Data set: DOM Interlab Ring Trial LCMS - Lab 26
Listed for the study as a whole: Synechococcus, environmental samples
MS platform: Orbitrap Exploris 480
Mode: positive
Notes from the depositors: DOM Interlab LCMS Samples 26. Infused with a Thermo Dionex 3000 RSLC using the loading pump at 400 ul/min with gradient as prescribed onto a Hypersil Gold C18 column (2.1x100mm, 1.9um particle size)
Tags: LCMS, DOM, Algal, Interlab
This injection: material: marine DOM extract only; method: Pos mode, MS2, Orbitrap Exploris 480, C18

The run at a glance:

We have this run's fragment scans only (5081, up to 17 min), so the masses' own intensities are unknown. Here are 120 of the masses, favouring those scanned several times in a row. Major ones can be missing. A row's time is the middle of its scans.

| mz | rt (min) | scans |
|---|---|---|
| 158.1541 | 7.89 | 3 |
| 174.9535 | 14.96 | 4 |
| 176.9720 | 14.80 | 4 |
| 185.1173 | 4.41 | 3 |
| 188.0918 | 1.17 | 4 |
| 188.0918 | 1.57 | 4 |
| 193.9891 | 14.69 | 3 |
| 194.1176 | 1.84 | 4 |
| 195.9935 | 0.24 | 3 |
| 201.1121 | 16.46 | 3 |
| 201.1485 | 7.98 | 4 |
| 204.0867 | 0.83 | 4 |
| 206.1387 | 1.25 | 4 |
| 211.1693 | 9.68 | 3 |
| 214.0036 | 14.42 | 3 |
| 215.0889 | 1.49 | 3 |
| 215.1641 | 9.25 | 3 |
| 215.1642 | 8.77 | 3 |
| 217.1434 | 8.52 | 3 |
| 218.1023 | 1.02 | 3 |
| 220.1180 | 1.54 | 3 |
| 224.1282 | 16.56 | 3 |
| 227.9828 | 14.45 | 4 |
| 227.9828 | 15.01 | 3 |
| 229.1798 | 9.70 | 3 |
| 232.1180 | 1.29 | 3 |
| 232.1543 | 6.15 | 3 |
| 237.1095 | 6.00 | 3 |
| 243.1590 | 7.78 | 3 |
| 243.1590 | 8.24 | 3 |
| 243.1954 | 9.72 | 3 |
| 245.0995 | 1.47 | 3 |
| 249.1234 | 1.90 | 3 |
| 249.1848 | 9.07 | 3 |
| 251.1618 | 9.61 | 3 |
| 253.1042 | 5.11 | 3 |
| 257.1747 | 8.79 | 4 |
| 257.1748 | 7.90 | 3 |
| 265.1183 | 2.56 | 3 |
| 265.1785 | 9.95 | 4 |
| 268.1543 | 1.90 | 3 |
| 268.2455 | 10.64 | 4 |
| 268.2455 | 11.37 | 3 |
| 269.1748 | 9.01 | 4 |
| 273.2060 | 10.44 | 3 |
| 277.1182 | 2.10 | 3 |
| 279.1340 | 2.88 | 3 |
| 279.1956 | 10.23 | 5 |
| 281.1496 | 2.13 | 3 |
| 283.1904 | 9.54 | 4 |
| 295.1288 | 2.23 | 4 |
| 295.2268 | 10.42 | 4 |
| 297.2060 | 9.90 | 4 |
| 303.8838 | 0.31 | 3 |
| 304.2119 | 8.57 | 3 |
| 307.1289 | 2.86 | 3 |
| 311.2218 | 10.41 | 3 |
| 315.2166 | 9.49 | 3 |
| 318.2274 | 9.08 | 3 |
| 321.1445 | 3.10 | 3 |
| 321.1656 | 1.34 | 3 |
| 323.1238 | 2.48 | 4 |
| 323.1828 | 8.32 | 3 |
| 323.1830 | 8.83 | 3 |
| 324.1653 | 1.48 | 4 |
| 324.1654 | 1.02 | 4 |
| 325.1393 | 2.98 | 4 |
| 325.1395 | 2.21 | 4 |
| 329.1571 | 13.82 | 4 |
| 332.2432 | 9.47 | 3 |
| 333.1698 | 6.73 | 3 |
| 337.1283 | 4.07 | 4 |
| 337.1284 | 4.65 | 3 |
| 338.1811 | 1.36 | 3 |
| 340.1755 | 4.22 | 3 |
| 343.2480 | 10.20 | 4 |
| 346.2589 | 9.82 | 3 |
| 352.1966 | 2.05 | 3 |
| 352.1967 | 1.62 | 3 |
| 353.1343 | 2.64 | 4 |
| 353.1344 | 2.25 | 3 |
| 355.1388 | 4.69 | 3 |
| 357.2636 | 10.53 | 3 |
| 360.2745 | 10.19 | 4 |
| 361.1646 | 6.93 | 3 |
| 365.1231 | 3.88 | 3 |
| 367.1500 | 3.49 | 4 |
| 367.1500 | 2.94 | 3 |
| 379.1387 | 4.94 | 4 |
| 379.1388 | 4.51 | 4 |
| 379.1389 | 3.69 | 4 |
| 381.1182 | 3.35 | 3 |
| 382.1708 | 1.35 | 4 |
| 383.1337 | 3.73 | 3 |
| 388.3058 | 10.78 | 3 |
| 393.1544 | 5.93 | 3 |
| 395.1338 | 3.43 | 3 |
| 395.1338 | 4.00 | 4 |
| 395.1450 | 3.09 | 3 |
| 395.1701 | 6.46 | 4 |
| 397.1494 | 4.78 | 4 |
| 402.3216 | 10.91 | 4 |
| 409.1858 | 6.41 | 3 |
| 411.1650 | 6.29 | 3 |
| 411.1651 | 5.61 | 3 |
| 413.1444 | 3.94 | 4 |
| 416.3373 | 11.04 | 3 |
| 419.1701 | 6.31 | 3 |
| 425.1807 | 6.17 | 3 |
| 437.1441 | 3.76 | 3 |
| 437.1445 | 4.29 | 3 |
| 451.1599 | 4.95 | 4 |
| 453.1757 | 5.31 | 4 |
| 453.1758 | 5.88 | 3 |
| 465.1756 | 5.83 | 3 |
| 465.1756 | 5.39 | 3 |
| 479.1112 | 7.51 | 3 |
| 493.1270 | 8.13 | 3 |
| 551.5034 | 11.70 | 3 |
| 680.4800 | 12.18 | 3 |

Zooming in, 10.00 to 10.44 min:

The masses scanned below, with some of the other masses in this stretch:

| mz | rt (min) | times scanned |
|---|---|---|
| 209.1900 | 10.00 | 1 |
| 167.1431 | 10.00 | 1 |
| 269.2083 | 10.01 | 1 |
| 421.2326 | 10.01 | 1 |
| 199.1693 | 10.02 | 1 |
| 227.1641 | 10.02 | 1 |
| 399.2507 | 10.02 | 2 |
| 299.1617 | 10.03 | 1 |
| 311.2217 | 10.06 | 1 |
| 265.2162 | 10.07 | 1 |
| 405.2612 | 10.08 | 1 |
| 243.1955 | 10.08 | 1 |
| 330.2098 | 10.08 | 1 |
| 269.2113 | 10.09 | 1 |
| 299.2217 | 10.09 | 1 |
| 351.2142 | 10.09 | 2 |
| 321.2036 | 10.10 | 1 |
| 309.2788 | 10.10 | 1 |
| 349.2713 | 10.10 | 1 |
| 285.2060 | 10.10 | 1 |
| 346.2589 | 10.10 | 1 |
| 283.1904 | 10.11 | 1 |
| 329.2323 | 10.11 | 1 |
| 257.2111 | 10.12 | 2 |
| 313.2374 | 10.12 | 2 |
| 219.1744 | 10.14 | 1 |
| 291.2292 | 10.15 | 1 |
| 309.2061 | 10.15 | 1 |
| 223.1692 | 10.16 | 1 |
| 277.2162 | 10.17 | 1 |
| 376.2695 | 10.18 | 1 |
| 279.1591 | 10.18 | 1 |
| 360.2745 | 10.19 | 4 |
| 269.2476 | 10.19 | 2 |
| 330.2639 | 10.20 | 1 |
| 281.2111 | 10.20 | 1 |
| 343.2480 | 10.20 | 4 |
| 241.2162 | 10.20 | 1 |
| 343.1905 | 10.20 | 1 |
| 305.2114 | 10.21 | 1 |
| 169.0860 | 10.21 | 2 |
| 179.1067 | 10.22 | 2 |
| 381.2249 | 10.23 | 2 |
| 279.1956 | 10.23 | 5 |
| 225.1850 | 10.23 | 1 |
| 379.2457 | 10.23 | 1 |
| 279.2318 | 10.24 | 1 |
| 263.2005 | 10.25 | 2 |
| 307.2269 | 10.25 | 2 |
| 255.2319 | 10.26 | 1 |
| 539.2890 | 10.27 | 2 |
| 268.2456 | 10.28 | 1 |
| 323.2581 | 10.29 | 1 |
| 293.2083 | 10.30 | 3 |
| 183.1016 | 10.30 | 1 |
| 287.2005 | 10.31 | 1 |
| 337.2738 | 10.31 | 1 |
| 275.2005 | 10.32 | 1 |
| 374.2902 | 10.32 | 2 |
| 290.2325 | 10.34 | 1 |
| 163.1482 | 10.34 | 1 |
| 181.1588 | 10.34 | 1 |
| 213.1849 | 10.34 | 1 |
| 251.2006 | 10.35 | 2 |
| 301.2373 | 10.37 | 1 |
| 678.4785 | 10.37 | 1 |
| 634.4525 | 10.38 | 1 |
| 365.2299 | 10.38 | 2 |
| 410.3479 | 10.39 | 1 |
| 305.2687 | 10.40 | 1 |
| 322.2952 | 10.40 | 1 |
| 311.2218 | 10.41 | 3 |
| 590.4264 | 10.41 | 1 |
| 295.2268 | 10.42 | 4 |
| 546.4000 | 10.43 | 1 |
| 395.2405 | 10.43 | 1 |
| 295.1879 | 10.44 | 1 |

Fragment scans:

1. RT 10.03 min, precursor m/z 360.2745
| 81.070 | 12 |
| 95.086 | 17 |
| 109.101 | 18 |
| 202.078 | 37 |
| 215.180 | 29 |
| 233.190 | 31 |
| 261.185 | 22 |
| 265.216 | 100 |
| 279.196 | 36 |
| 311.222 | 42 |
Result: C19H38NO5+; most likely C19H34O5 as [M+NH4]+. No structure assigned.
Peaks:
- 311.222 C18H31O4+
- 279.196 C17H27O3+
- 265.216 C17H29O2+
- 261.185 C17H25O2+
- 233.190 C16H25O+
- 215.180 C16H23+
- 109.101 C8H13+
- 95.086 C7H11+
- 81.070 C6H9+

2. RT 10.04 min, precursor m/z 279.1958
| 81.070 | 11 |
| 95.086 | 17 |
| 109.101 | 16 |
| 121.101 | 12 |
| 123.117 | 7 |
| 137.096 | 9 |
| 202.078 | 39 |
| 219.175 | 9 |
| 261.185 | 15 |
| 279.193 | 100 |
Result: Neutral losses: H2O to 261.185, C2H4O2 to 219.175. Small ions: 137.096 C9H13O+, 123.117 C9H15+, 121.101 C9H13+, 109.101 C8H13+, 95.086 C7H11+, 81.070 C6H9+. No confident formula. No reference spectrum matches.

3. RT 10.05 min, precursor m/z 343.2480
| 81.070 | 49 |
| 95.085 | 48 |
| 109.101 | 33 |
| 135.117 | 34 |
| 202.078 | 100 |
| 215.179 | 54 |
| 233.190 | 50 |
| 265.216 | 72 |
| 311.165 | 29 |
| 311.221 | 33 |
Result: Elutes with scan 1, and the two masses fit one molecule, C19H34O5, as [M+NH4]+ there and [M+H]+ here. So this ion is probably C19H35O5+.
Peaks:
- 311.221 C18H31O4+ (loss of CH4O)
- 265.216 C17H29O2+ (loss of C2H6O3)
- 233.190 C16H25O+
- 215.179 C16H23+
- 135.117 C10H15+
- 109.101 C8H13+
- 95.085 C7H11+
- 81.070 C6H9+

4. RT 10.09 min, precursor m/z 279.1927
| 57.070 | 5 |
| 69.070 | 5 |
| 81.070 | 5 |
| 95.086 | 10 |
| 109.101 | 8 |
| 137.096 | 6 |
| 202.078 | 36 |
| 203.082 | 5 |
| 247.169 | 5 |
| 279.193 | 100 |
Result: Ion formula probably C15H28NaO3+. This ion alone may not settle the call.
Peaks:
- 279.193 C15H28NaO3+ (precursor)
- 137.096 C9H13O+
- 109.101 C8H13+
- 95.086 C7H11+
- 81.070 C6H9+
- 69.070 C5H9+
- 57.070 C4H9+

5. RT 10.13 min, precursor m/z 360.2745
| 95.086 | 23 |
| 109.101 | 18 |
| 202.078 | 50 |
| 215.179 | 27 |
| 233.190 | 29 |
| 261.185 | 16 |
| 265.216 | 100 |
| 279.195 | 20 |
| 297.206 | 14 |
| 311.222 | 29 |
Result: C19H38NO5+; most likely C19H34O5 as [M+NH4]+. No structure assigned.
Peaks:
- 311.222 C18H31O4+
- 297.206 C17H29O4+
- 279.195 C17H27O3+
- 265.216 C17H29O2+
- 261.185 C17H25O2+
- 233.190 C16H25O+
- 215.179 C16H23+
- 109.101 C8H13+
- 95.086 C7H11+

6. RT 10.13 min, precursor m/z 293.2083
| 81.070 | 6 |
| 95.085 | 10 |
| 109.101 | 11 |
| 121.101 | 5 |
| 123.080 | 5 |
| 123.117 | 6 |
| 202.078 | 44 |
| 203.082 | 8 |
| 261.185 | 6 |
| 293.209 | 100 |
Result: Small ions: 123.117 C9H15+, 109.101 C8H13+, 95.085 C7H11+, 81.070 C6H9+. No confident formula. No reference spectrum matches.

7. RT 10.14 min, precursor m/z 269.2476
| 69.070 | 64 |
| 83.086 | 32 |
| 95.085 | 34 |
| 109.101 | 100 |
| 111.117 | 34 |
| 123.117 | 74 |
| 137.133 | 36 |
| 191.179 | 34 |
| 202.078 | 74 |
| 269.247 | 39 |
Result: C17H33O2+; most likely C17H32O2 as [M+H]+. No structure assigned.
Structure candidates for C17H32O2 [M+H]+, most likely first:
- CC(O)CC1C(C)(O)CCC2C(C)(C)CCCC21C 16%
- none of these 84%
Peaks:
- 269.247 C17H33O2+ (precursor)
- 191.179 C14H23+
- 137.133 C10H17+
- 123.117 C9H15+
- 111.117 C8H15+
- 109.101 C8H13+
- 95.085 C7H11+
- 83.086 C6H11+
- 69.070 C5H9+

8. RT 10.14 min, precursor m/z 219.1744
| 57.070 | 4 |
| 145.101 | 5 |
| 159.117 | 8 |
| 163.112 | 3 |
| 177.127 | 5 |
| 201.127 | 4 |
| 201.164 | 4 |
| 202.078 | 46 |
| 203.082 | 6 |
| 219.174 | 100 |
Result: Ion formula probably C15H23O+. Possibly formed in the source.

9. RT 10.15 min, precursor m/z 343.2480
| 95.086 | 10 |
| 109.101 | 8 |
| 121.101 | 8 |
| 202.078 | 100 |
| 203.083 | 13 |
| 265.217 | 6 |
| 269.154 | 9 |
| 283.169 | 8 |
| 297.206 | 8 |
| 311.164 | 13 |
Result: Comes out with scan 1, and the two masses fit one molecule, C19H34O5, as [M+NH4]+ there and [M+H]+ here. That would make the ion C19H35O5+.

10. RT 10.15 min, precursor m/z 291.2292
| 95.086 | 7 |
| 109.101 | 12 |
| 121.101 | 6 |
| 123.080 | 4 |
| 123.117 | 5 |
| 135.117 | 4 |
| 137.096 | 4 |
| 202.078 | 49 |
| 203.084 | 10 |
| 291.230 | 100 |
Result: Appears at about the same time as scan 7, and the two masses fit one molecule, C17H32O2, as [M+H]+ there and [M+Na]+ here. That would make the ion C17H32NaO2+.

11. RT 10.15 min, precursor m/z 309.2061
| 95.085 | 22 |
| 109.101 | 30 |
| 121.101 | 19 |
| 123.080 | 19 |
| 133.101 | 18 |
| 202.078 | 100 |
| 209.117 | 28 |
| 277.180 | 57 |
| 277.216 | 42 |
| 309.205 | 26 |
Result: C18H29O4+; most likely C18H28O4 as [M+H]+. No structure assigned.
Peaks:
- 309.205 C18H29O4+ (precursor)
- 277.180 C17H25O3+ (loss of CH4O)
- 209.117 C12H17O3+
- 133.101 C10H13+
- 121.101 C9H13+
- 109.101 C8H13+
- 95.085 C7H11+

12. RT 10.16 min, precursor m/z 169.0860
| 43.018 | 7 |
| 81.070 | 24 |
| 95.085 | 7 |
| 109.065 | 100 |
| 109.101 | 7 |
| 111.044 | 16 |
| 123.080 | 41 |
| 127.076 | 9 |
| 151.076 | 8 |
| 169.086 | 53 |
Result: C9H13O3+; most likely C9H12O3 as [M+H]+. No structure assigned.
Structure candidates for C9H12O3 [M+H]+, most likely first:
- 3-methyl-2-(3-oxobutyl)-2H-furan-5-one, CC(=O)CCC1OC(=O)C=C1C 27%
- 3,5-dimethyl-5-(2-oxopropyl)furan-2-one, CC(=O)CC1(C)C=C(C)C(=O)O1 14%
- CC(=O)CCC1=C(C)COC1=O (in silico) 5%
- none of these 54%
Peaks:
- 169.086 C9H13O3+ (precursor)
- 151.076 C9H11O2+ (loss of H2O)
- 127.076 C7H11O2+ (loss of C2H2O)
- 111.044 C6H7O2+ (loss of C3H6O)
- 109.065 C7H9O+ (loss of C2H4O2)
- 95.085 C7H11+ (loss of C2H2O3)
- 81.070 C6H9+ (loss of C3H4O3)
- 43.018 C2H3O+

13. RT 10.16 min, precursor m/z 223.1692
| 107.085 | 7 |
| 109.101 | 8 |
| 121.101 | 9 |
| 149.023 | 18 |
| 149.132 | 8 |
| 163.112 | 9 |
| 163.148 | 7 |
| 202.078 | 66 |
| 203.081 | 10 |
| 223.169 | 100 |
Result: C14H23O2+; most likely C14H22O2 as [M+H]+. No structure assigned.

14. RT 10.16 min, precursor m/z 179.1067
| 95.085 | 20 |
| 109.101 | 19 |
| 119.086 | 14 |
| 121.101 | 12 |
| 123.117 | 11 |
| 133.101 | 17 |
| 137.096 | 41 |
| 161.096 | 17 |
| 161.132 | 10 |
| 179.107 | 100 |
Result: C11H15O2+; most likely C11H14O2 as [M+H]+. No structure assigned. Class: Organooxygen compounds.
Structure candidates for C11H14O2 [M+H]+, most likely first:
- 3-acetyl-2,4,4-trimethylcyclohexa-2,5-dien-1-one, CC(=O)C1=C(C)C(=O)C=CC1(C)C 16%
- 2,6-dimethyl-6-(2-oxopropyl)cyclohexa-2,4-dien-1-one, CC(=O)CC1(C)C=CC=C(C)C1=O 10%
- 5-acetyl-4,6,6-trimethylcyclohexa-2,4-dien-1-one, CC(=O)C1=C(C)C=CC(=O)C1(C)C 7%
- none of these 67%
Peaks:
- 179.107 C11H15O2+ (precursor)
- 161.096 C11H13O+ (loss of H2O)
- 137.096 C9H13O+ (loss of C2H2O)
- 133.101 C10H13+ (loss of CH2O2)
- 123.117 C9H15+ (loss of C2O2)
- 121.101 C9H13+ (loss of C2H2O2)
- 119.086 C9H11+ (loss of C2H4O2)
- 109.101 C8H13+ (loss of C3H2O2)
- 95.085 C7H11+ (loss of C4H4O2)

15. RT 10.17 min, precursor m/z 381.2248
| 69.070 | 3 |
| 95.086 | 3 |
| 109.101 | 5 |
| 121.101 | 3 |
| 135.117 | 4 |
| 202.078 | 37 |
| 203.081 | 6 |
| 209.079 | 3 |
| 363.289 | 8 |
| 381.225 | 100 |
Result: C19H34NaO6+; most likely C19H34O6 as [M+Na]+. No structure assigned.

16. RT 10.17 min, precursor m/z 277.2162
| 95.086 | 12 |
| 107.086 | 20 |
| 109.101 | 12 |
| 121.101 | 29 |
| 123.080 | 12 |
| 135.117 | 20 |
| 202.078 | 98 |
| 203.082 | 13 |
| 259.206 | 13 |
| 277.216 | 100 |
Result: The ion is C18H29O2+.
Peaks:
- 277.216 C18H29O2+ (precursor)
- 259.206 C18H27O+ (loss of H2O)
- 135.117 C10H15+
- 121.101 C9H13+
- 109.101 C8H13+
- 107.086 C8H11+
- 95.086 C7H11+

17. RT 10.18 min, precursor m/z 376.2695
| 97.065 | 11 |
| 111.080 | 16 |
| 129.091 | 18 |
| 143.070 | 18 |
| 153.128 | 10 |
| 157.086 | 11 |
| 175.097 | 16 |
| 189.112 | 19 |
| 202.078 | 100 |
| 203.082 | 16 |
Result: Elutes with scan 15, and the two masses fit one molecule, C19H34O6, as [M+Na]+ there and [M+NH4]+ here. The ion is then C19H38NO6+.
Peaks:
- 189.112 C9H17O4+
- 175.097 C8H15O4+
- 157.086 C8H13O3+
- 153.128 C10H17O+
- 143.070 C7H11O3+
- 129.091 C7H13O2+
- 111.080 C7H11O+
- 97.065 C6H9O+

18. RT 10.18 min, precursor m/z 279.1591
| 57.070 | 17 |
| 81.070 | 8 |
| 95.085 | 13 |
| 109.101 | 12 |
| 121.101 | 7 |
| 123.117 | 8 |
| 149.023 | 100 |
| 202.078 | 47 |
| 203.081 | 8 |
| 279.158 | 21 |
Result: C16H23O4+; most likely C16H22O4 as [M+H]+. No structure assigned. Class: Benzene and substituted derivatives.
Peaks:
- 279.158 C16H23O4+ (precursor)
- 149.023 C8H5O3+
- 123.117 C9H15+
- 121.101 C9H13+
- 109.101 C8H13+
- 95.085 C7H11+
- 81.070 C6H9+
- 57.070 C4H9+

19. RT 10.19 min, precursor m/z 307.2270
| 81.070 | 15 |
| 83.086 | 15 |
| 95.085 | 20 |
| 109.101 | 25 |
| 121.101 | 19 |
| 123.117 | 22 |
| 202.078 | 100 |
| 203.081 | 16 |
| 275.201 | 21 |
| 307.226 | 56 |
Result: The ion is C19H31O3+.
Peaks:
- 307.226 C19H31O3+ (precursor)
- 275.201 C18H27O2+ (loss of CH4O)
- 123.117 C9H15+
- 121.101 C9H13+
- 109.101 C8H13+
- 95.085 C7H11+
- 83.086 C6H11+
- 81.070 C6H9+

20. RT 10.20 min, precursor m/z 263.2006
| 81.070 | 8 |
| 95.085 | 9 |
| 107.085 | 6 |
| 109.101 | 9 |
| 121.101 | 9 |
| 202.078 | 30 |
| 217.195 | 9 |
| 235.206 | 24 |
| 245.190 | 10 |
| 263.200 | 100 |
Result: The ion is C17H27O2+.
Peaks:
- 263.200 C17H27O2+ (precursor)
- 245.190 C17H25O+ (loss of H2O)
- 235.206 C16H27O+ (loss of CO)
- 217.195 C16H25+ (loss of CH2O2)
- 121.101 C9H13+
- 109.101 C8H13+
- 107.085 C8H11+
- 95.085 C7H11+
- 81.070 C6H9+

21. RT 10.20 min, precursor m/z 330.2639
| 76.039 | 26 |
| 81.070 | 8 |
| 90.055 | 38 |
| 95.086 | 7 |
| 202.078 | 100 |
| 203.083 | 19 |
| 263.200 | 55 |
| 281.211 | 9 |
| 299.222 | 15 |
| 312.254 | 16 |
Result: The ion is C18H36NO4+.
Peaks:
- 312.254 C18H34NO3+ (loss of H2O)
- 299.222 C17H31O4+ (loss of CH5N)
- 281.211 C17H29O3+
- 263.200 C17H27O2+
- 95.086 C7H11+
- 90.055 C3H8NO2+
- 81.070 C6H9+
- 76.039 C2H6NO2+

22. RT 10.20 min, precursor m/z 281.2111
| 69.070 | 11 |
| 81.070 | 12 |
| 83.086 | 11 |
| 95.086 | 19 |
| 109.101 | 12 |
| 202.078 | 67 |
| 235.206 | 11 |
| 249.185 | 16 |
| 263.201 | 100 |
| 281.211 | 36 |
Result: The ion is C17H29O3+.
Peaks:
- 281.211 C17H29O3+ (precursor)
- 263.201 C17H27O2+ (loss of H2O)
- 249.185 C16H25O2+ (loss of CH4O)
- 235.206 C16H27O+ (loss of CH2O2)
- 109.101 C8H13+
- 95.086 C7H11+
- 83.086 C6H11+
- 81.070 C6H9+
- 69.070 C5H9+

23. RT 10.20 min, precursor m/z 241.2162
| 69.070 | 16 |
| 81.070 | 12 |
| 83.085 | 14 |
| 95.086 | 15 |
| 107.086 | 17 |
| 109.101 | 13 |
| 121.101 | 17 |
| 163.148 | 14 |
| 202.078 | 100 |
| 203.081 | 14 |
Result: C15H29O2+; most likely C15H28O2 as [M+H]+. No structure assigned.
Structure candidates for C15H28O2 [M+H]+, most likely first:
- Menthyl isovalerate, CC(C)CC(=O)OC1CC(C)CCC1C(C)C 16%
- none of these 84%
Peaks:
- 163.148 C12H19+
- 121.101 C9H13+
- 109.101 C8H13+
- 107.086 C8H11+
- 95.086 C7H11+
- 83.085 C6H11+
- 81.070 C6H9+
- 69.070 C5H9+

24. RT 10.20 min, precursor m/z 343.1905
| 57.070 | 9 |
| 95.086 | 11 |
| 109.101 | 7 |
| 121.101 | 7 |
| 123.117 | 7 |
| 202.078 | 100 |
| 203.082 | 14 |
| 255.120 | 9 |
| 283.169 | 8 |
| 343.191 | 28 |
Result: Ion formula probably C21H27O4+. Some main peaks are unassigned, so the spectrum may be mixed.

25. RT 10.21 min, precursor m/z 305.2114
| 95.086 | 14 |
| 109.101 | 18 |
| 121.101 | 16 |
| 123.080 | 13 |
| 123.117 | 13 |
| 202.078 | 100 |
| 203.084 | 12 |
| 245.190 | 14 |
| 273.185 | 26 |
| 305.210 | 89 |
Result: C19H29O3+; most likely C19H28O3 as [M+H]+. No structure assigned.
Peaks:
- 305.210 C19H29O3+ (precursor)
- 273.185 C18H25O2+ (loss of CH4O)
- 245.190 C17H25O+ (loss of C2H4O2)
- 123.117 C9H15+
- 121.101 C9H13+
- 109.101 C8H13+
- 95.086 C7H11+

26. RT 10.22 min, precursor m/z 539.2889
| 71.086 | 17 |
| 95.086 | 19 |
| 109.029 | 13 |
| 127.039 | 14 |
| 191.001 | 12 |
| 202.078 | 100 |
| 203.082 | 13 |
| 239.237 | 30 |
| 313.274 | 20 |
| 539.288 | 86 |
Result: Candidate ion formulas, none certain: C23H41F2N4O8+ 0.90; C25H47O10S+ 0.09. If right, neutral C23H40F2N4O8, [M+H]+. Assuming C23H41F2N4O8+: assigned ions: 313.274 C19H37O3+, 239.237 C16H31O+, 191.001 C4HF2N4O3+, 127.039 C6H7O3+, 95.086 C7H11+, 71.086 C5H11+. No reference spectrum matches.

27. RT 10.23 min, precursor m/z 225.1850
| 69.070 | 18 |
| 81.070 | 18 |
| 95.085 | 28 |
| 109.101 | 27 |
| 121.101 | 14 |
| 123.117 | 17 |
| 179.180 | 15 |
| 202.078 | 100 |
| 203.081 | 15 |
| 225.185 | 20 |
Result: C14H25O2+; most likely C14H24O2 as [M+H]+. No structure assigned.
Peaks:
- 225.185 C14H25O2+ (precursor)
- 179.180 C13H23+ (loss of CH2O2)
- 123.117 C9H15+
- 121.101 C9H13+
- 109.101 C8H13+
- 95.085 C7H11+
- 81.070 C6H9+
- 69.070 C5H9+

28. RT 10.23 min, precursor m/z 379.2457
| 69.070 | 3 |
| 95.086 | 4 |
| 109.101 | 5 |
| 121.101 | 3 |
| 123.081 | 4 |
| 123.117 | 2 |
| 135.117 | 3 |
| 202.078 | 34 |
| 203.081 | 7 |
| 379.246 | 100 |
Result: Ion formula probably C20H36NaO5+. This ion alone may not settle the call.

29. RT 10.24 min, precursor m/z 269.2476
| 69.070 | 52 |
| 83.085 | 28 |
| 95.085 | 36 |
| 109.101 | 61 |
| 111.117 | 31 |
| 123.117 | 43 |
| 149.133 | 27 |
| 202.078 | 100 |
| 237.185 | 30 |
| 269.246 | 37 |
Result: C17H33O2+; most likely C17H32O2 as [M+H]+. No structure assigned.
Peaks:
- 269.246 C17H33O2+ (precursor)
- 123.117 C9H15+
- 111.117 C8H15+
- 109.101 C8H13+
- 95.085 C7H11+
- 83.085 C6H11+
- 69.070 C5H9+

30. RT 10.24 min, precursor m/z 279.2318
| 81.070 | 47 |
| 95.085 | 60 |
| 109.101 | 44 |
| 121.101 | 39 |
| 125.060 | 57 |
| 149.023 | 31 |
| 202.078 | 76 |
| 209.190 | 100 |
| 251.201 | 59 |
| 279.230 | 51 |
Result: The ion is C18H31O2+.
Peaks:
- 279.230 C18H31O2+ (precursor)
- 251.201 C16H27O2+ (loss of C2H4)
- 209.190 C14H25O+ (loss of C4H6O)
- 125.060 C7H9O2+
- 121.101 C9H13+
- 109.101 C8H13+
- 95.085 C7H11+
- 81.070 C6H9+

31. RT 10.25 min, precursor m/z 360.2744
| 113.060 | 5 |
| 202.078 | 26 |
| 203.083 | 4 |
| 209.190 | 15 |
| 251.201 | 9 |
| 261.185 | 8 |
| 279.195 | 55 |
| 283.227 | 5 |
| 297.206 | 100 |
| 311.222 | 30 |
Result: C19H38NO5+; most likely C19H34O5 as [M+NH4]+. No structure assigned.
Peaks:
- 311.222 C18H31O4+
- 297.206 C17H29O4+
- 283.227 C17H31O3+ (loss of C2H7NO2)
- 279.195 C17H27O3+
- 261.185 C17H25O2+
- 251.201 C16H27O2+
- 209.190 C14H25O+
- 113.060 C6H9O2+

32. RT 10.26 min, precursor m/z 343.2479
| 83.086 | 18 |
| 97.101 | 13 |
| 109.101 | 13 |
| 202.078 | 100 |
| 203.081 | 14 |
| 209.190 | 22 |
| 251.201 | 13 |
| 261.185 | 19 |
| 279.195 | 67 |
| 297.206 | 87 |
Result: This mass peaks at the same time as that of scan 1, and together they fit one molecule, C19H34O5, as [M+NH4]+ there and [M+H]+ here. That would make the ion C19H35O5+.
Peaks:
- 297.206 C17H29O4+ (loss of C2H6O)
- 279.195 C17H27O3+
- 261.185 C17H25O2+
- 251.201 C16H27O2+ (loss of C3H8O3)
- 209.190 C14H25O+
- 109.101 C8H13+
- 97.101 C7H13+
- 83.086 C6H11+

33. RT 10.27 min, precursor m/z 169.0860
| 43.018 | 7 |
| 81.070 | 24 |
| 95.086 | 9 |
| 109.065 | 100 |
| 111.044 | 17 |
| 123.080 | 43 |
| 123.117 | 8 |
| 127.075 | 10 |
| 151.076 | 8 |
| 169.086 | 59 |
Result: C9H13O3+; most likely C9H12O3 as [M+H]+. No structure assigned.
Structure candidates for C9H12O3 [M+H]+, most likely first:
- 3-methyl-2-(3-oxobutyl)-2H-furan-5-one, CC(=O)CCC1OC(=O)C=C1C 27%
- 3,5-dimethyl-5-(2-oxopropyl)furan-2-one, CC(=O)CC1(C)C=C(C)C(=O)O1 14%
- CC(=O)CCC1=C(C)COC1=O (in silico) 5%
- none of these 54%
Peaks:
- 169.086 C9H13O3+ (precursor)
- 151.076 C9H11O2+ (loss of H2O)
- 127.075 C7H11O2+ (loss of C2H2O)
- 111.044 C6H7O2+ (loss of C3H6O)
- 109.065 C7H9O+ (loss of C2H4O2)
- 95.086 C7H11+ (loss of C2H2O3)
- 81.070 C6H9+ (loss of C3H4O3)
- 43.018 C2H3O+

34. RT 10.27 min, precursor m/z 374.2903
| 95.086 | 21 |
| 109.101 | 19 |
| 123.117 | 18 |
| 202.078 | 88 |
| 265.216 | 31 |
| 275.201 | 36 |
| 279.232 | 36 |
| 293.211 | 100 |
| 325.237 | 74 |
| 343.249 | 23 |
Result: C20H40NO5+; most likely C20H36O5 as [M+NH4]+. No structure assigned.
Peaks:
- 343.249 C19H35O5+ (loss of CH5N)
- 325.237 C19H33O4+
- 293.211 C18H29O3+
- 279.232 C18H31O2+
- 275.201 C18H27O2+
- 265.216 C17H29O2+
- 123.117 C9H15+
- 109.101 C8H13+
- 95.086 C7H11+

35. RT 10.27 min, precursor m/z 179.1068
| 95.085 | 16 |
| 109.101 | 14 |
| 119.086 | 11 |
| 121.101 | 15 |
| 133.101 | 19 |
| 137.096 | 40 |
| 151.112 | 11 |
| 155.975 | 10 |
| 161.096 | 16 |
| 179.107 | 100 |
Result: C11H15O2+; most likely C11H14O2 as [M+H]+. No structure assigned.
Structure candidates for C11H14O2 [M+H]+, most likely first:
- 3-acetyl-2,4,4-trimethylcyclohexa-2,5-dien-1-one, CC(=O)C1=C(C)C(=O)C=CC1(C)C 16%
- 2,6-dimethyl-6-(2-oxopropyl)cyclohexa-2,4-dien-1-one, CC(=O)CC1(C)C=CC=C(C)C1=O 10%
- 5-acetyl-4,6,6-trimethylcyclohexa-2,4-dien-1-one, CC(=O)C1=C(C)C=CC(=O)C1(C)C 7%
- none of these 67%
Peaks:
- 179.107 C11H15O2+ (precursor)
- 161.096 C11H13O+ (loss of H2O)
- 151.112 C10H15O+ (loss of CO)
- 137.096 C9H13O+ (loss of C2H2O)
- 133.101 C10H13+ (loss of CH2O2)
- 121.101 C9H13+ (loss of C2H2O2)
- 119.086 C9H11+ (loss of C2H4O2)
- 109.101 C8H13+ (loss of C3H2O2)
- 95.085 C7H11+ (loss of C4H4O2)

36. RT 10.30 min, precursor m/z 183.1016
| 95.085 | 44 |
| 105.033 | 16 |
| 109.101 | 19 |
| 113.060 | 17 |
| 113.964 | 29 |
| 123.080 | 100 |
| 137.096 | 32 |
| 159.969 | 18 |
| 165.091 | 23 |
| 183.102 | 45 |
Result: C10H15O3+; most likely C10H14O3 as [M+H]+. No structure assigned.
Peaks:
- 183.102 C10H15O3+ (precursor)
- 165.091 C10H13O2+ (loss of H2O)
- 137.096 C9H13O+ (loss of CH2O2)
- 113.060 C6H9O2+ (loss of C4H6O)
- 109.101 C8H13+ (loss of C2H2O3)
- 105.033 C7H5O+
- 95.085 C7H11+ (loss of C3H4O3)

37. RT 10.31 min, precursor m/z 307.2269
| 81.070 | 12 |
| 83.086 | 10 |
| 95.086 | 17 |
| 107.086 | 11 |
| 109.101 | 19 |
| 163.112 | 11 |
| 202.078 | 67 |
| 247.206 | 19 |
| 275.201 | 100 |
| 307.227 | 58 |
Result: The ion is C19H31O3+.
Peaks:
- 307.227 C19H31O3+ (precursor)
- 275.201 C18H27O2+ (loss of CH4O)
- 247.206 C17H27O+ (loss of C2H4O2)
- 163.112 C11H15O+
- 109.101 C8H13+
- 107.086 C8H11+
- 95.086 C7H11+
- 83.086 C6H11+
- 81.070 C6H9+

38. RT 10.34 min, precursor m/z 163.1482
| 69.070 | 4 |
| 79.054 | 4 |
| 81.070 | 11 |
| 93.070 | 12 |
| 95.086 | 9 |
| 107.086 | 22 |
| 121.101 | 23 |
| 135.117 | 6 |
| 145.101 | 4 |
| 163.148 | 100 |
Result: The ion is C12H19+.
Peaks:
- 163.148 C12H19+ (precursor)
- 135.117 C10H15+ (loss of C2H4)
- 121.101 C9H13+ (loss of C3H6)
- 107.086 C8H11+ (loss of C4H8)
- 95.086 C7H11+ (loss of C5H8)
- 93.070 C7H9+ (loss of C5H10)
- 81.070 C6H9+ (loss of C6H10)
- 79.054 C6H7+ (loss of C6H12)
- 69.070 C5H9+ (loss of C7H10)

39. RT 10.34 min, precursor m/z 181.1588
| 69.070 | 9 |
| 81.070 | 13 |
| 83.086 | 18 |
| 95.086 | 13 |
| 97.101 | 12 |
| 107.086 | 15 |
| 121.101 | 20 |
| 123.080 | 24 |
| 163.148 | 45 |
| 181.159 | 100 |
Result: The ion is C12H21O+.
Peaks:
- 181.159 C12H21O+ (precursor)
- 163.148 C12H19+ (loss of H2O)
- 121.101 C9H13+ (loss of C3H8O)
- 107.086 C8H11+ (loss of C4H10O)
- 97.101 C7H13+ (loss of C5H8O)
- 95.086 C7H11+ (loss of C5H10O)
- 83.086 C6H11+ (loss of C6H10O)
- 81.070 C6H9+
- 69.070 C5H9+

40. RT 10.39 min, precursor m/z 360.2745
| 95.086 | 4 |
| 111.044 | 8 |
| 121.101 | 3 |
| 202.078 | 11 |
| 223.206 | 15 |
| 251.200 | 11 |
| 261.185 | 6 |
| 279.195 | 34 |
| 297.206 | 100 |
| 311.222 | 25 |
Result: C19H38NO5+; most likely C19H34O5 as [M+NH4]+. No structure assigned.
Peaks:
- 311.222 C18H31O4+
- 297.206 C17H29O4+
- 279.195 C17H27O3+
- 261.185 C17H25O2+
- 251.200 C16H27O2+
- 223.206 C15H27O+
- 111.044 C6H7O2+

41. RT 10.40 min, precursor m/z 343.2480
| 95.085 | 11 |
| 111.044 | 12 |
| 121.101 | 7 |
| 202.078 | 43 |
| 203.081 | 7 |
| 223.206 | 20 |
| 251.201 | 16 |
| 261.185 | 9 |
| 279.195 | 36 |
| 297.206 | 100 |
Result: This mass peaks at the same time as that of scan 1, and the two masses fit one molecule, C19H34O5, as [M+NH4]+ there and [M+H]+ here. The ion is then C19H35O5+.
Peaks:
- 297.206 C17H29O4+ (loss of C2H6O)
- 279.195 C17H27O3+
- 261.185 C17H25O2+
- 251.201 C16H27O2+ (loss of C3H8O3)
- 223.206 C15H27O+
- 121.101 C9H13+
- 111.044 C6H7O2+
- 95.085 C7H11+

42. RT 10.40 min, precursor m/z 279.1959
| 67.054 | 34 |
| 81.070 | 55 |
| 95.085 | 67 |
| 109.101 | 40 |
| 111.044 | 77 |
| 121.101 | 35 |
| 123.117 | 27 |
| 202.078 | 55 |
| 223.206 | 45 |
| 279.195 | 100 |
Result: The ion is C17H27O3+.
Peaks:
- 279.195 C17H27O3+ (precursor)
- 223.206 C15H27O+ (loss of C2O2)
- 123.117 C9H15+
- 121.101 C9H13+
- 111.044 C6H7O2+
- 109.101 C8H13+
- 95.085 C7H11+
- 81.070 C6H9+
- 67.054 C5H7+

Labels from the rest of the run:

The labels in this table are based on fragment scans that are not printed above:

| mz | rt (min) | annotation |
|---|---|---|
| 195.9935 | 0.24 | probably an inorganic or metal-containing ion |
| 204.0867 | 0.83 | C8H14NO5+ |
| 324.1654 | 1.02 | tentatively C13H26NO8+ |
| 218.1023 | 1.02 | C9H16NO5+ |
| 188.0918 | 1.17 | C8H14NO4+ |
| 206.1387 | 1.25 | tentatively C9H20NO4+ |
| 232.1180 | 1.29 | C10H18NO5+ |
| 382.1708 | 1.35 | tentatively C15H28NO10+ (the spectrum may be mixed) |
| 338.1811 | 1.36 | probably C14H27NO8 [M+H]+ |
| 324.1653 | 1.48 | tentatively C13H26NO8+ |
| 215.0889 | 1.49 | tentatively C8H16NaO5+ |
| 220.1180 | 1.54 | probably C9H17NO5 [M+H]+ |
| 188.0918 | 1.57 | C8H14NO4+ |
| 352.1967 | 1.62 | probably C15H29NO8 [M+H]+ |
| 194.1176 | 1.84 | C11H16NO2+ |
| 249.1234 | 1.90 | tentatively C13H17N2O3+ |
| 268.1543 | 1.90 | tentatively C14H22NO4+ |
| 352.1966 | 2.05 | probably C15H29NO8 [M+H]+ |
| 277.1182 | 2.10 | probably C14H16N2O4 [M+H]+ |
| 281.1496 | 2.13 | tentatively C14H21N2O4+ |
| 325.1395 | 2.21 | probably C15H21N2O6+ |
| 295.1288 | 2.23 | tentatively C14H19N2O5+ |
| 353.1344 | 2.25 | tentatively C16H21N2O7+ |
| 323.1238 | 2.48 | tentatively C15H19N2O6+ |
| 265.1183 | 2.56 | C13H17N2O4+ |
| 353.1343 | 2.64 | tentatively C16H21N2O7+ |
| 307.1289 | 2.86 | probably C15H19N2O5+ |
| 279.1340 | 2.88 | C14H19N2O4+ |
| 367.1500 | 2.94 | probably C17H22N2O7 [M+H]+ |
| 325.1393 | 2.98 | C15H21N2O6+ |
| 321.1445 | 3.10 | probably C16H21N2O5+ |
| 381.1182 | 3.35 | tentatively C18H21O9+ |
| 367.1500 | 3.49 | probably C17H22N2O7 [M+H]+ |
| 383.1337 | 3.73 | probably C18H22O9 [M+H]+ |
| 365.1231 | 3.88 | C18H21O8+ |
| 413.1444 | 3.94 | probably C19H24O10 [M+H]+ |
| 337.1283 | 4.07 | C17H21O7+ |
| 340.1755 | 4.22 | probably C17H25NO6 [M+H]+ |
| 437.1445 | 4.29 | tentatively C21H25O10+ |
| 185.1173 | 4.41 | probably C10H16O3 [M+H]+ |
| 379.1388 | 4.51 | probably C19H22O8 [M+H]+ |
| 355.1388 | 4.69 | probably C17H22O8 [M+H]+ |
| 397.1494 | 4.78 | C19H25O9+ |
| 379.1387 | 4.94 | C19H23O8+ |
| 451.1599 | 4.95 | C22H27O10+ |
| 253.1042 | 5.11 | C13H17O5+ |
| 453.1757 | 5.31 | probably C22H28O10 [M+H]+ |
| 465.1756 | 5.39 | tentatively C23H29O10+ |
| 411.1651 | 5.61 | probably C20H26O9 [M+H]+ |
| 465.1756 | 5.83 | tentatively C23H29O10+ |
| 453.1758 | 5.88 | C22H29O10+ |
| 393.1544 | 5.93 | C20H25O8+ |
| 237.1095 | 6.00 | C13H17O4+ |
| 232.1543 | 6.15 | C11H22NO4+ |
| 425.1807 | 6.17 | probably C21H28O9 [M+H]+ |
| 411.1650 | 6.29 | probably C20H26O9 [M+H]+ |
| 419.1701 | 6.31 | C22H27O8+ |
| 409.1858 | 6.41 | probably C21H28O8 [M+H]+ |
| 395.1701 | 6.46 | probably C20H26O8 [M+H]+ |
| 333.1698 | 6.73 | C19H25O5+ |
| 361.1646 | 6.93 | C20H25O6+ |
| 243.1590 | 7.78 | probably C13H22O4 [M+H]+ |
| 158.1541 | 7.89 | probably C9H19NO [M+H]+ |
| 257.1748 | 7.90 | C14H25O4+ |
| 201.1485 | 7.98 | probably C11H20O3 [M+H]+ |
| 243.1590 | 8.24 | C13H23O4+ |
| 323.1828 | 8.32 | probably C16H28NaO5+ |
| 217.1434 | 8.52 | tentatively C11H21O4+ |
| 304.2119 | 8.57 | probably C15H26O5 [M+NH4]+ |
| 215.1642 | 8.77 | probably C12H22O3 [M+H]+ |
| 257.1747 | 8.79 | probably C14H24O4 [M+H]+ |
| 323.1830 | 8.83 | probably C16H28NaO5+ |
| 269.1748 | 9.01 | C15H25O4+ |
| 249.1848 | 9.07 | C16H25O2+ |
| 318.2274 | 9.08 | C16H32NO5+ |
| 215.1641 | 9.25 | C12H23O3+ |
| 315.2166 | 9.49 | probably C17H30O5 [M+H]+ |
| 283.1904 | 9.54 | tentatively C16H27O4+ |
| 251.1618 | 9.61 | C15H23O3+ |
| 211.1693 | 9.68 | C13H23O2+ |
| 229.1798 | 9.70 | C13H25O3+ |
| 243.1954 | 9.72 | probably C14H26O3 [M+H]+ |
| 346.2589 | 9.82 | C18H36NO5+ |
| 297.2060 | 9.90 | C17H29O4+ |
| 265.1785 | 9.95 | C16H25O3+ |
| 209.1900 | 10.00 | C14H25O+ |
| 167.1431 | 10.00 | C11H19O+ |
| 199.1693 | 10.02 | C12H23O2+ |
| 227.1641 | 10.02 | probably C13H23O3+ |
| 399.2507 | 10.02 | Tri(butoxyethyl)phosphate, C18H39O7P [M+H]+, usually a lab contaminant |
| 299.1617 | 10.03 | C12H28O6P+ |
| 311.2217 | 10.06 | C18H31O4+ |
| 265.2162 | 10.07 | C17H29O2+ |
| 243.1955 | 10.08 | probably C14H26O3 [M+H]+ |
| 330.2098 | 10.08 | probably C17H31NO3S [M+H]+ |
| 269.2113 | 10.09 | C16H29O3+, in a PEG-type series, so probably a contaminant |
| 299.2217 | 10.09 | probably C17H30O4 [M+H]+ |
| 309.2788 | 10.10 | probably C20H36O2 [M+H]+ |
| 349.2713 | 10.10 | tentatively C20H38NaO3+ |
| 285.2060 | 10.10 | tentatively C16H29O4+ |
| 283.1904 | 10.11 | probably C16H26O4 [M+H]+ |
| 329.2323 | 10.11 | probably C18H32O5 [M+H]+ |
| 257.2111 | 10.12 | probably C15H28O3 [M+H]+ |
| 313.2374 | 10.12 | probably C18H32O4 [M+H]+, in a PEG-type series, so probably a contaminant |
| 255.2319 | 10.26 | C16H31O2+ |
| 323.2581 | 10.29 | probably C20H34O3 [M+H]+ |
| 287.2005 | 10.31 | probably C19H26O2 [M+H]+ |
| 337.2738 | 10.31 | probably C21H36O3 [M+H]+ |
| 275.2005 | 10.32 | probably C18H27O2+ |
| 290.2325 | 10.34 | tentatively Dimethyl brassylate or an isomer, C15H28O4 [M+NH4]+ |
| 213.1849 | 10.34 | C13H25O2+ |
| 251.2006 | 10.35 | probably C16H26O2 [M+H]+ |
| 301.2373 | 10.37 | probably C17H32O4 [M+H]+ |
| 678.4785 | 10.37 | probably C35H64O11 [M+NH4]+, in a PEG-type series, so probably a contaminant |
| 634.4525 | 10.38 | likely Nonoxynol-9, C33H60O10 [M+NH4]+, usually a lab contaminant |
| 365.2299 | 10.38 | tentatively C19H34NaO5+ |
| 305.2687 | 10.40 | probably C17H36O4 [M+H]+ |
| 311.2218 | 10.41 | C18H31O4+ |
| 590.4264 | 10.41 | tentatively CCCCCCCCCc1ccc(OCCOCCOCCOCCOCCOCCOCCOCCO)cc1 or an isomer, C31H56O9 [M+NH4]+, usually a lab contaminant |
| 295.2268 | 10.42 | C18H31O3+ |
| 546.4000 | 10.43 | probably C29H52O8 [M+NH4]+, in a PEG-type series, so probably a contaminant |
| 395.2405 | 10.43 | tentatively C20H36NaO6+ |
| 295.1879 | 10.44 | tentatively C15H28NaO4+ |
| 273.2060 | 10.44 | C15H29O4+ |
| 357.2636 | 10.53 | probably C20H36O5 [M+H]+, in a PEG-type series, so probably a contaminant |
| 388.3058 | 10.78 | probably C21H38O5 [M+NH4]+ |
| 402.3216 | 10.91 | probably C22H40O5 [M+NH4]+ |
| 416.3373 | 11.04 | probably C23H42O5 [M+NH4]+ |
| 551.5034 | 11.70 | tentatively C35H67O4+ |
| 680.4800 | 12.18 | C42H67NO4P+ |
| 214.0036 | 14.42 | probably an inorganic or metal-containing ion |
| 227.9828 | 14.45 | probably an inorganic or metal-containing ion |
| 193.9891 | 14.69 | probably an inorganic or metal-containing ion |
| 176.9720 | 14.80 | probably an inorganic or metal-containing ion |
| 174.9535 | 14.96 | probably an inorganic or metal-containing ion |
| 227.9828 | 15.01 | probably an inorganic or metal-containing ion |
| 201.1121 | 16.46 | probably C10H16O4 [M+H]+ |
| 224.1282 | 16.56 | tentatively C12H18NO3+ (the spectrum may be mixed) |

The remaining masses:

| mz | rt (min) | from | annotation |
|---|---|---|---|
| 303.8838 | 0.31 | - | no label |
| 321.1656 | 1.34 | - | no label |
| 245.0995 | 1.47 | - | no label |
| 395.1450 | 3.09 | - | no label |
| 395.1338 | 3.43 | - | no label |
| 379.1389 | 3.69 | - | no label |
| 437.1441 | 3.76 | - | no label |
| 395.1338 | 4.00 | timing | probably [M+H-H2O]+ of the molecule that gives 413.1444 (C19H24O10) |
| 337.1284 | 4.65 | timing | probably [M+H-H2O]+ of the molecule that gives 355.1388 (C17H22O8) |
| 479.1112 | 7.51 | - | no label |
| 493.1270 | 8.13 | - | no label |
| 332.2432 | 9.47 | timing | probably [M+NH4]+ of the molecule that gives 315.2166 (C17H30O5) |
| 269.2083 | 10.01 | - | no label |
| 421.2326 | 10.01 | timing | probably [M+Na]+ of the molecule that gives 399.2507 (Tri(butoxyethyl)phosphate), usually a lab contaminant |
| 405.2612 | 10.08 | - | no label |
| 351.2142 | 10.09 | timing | probably [M+Na]+ of the molecule that gives 329.2323 (C18H32O5) |
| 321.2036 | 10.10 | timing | probably [M+Na]+ of the molecule that gives 299.2217 (C17H30O4) |
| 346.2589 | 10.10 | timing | probably [M+NH4]+ of the molecule that gives 329.2323 (C18H32O5) |
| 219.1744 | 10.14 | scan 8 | tentatively C15H23O+ |
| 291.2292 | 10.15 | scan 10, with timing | probably [M+Na]+ of the molecule that gives 269.2476 (C17H32O2) |
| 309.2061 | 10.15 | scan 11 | probably C18H28O4 [M+H]+ |
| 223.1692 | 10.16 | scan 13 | probably C14H22O2 [M+H]+ |
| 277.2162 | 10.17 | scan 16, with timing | probably [M+H-2H2O]+ of the molecule that gives 313.2374 (C18H32O4), in a PEG-type series, so probably a contaminant |
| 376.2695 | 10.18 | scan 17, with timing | probably [M+NH4]+ of the molecule that gives 381.2249 (C19H34O6) |
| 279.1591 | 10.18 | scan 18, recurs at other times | probably C16H22O4 [M+H]+ (perhaps background, or a peak's tail) |
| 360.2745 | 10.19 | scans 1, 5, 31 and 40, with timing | probably [M+NH4]+ of the molecule that gives 343.2480 (C19H34O5) |
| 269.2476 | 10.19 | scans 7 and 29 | probably C17H32O2 [M+H]+ |
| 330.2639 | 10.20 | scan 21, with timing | probably [M+NH4]+ of the molecule that gives 313.2374 (C18H32O4), in a PEG-type series, so probably a contaminant |
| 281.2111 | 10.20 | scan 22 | C17H29O3+ |
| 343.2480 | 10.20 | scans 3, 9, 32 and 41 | probably C19H34O5 [M+H]+ |
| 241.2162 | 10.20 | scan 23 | probably C15H28O2 [M+H]+ |
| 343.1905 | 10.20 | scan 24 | tentatively C21H27O4+ (the spectrum may be mixed) |
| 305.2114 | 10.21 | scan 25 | probably C19H28O3 [M+H]+ |
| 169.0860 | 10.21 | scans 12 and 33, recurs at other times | probably C9H12O3 [M+H]+ (perhaps background, or a peak's tail) |
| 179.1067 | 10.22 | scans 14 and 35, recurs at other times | probably C11H14O2 [M+H]+ (perhaps background, or a peak's tail) |
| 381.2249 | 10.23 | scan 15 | probably C19H34O6 [M+Na]+ |
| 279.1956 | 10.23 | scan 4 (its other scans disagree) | tentatively C15H28NaO3+ |
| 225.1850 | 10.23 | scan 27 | probably C14H24O2 [M+H]+, in a PEG-type series, so probably a contaminant |
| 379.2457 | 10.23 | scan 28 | tentatively C20H36NaO5+ |
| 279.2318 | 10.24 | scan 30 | C18H31O2+ |
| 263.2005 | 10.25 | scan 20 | C17H27O2+ |
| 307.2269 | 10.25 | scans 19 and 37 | C19H31O3+ |
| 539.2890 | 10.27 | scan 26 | no label |
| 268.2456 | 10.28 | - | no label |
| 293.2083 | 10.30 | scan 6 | no label |
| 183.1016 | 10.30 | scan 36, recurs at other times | probably C10H14O3 [M+H]+ (perhaps background, or a peak's tail) |
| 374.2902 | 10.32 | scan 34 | probably C20H36O5 [M+NH4]+ |
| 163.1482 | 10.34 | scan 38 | C12H19+ |
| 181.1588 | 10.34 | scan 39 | C12H21O+, in a PEG-type series, so probably a contaminant |
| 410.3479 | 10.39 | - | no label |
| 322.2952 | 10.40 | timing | probably [M+NH4]+ of the molecule that gives 305.2687 (C17H36O4) |
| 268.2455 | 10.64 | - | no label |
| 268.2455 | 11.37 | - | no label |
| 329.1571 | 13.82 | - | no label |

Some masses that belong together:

- At 3.94 min, 2 masses probably come from one molecule, C19H24O10: 413.1444 [M+H]+ and 395.1338 [M+H-H2O]+.
- At 4.69 min, 2 masses probably come from one molecule, C17H22O8: 355.1388 [M+H]+ and 337.1284 [M+H-H2O]+.
- At 9.49 min, 2 masses probably come from one molecule, C17H30O5: 315.2166 [M+H]+ and 332.2432 [M+NH4]+.
- At 10.02 min, 2 masses probably come from one molecule, Tri(butoxyethyl)phosphate (C18H39O7P), usually a lab contaminant: 399.2507 [M+H]+ and 421.2326 [M+Na]+.
- At 10.09 min, 2 masses probably come from one molecule, C17H30O4: 299.2217 [M+H]+ and 321.2036 [M+Na]+.
- At 10.11 min, 3 masses probably come from one molecule, C18H32O5: 329.2323 [M+H]+, 351.2142 [M+Na]+ and 346.2589 [M+NH4]+.
- At 10.12 min, 3 masses probably come from one molecule, C18H32O4, in a PEG-type series, so probably a contaminant: 313.2374 [M+H]+, 330.2639 [M+NH4]+ and 277.2162 [M+H-2H2O]+.
- At 10.19 min, 2 masses probably come from one molecule, C17H32O2: 269.2476 [M+H]+ and 291.2292 [M+Na]+.
- At 10.20 min, 2 masses probably come from one molecule, C19H34O5: 343.2480 [M+H]+ and 360.2745 [M+NH4]+.
- At 10.23 min, 2 masses probably come from one molecule, C19H34O6: 381.2249 [M+Na]+ and 376.2695 [M+NH4]+.
- At 10.40 min, 2 masses probably come from one molecule, C17H36O4: 305.2687 [M+H]+ and 322.2952 [M+NH4]+.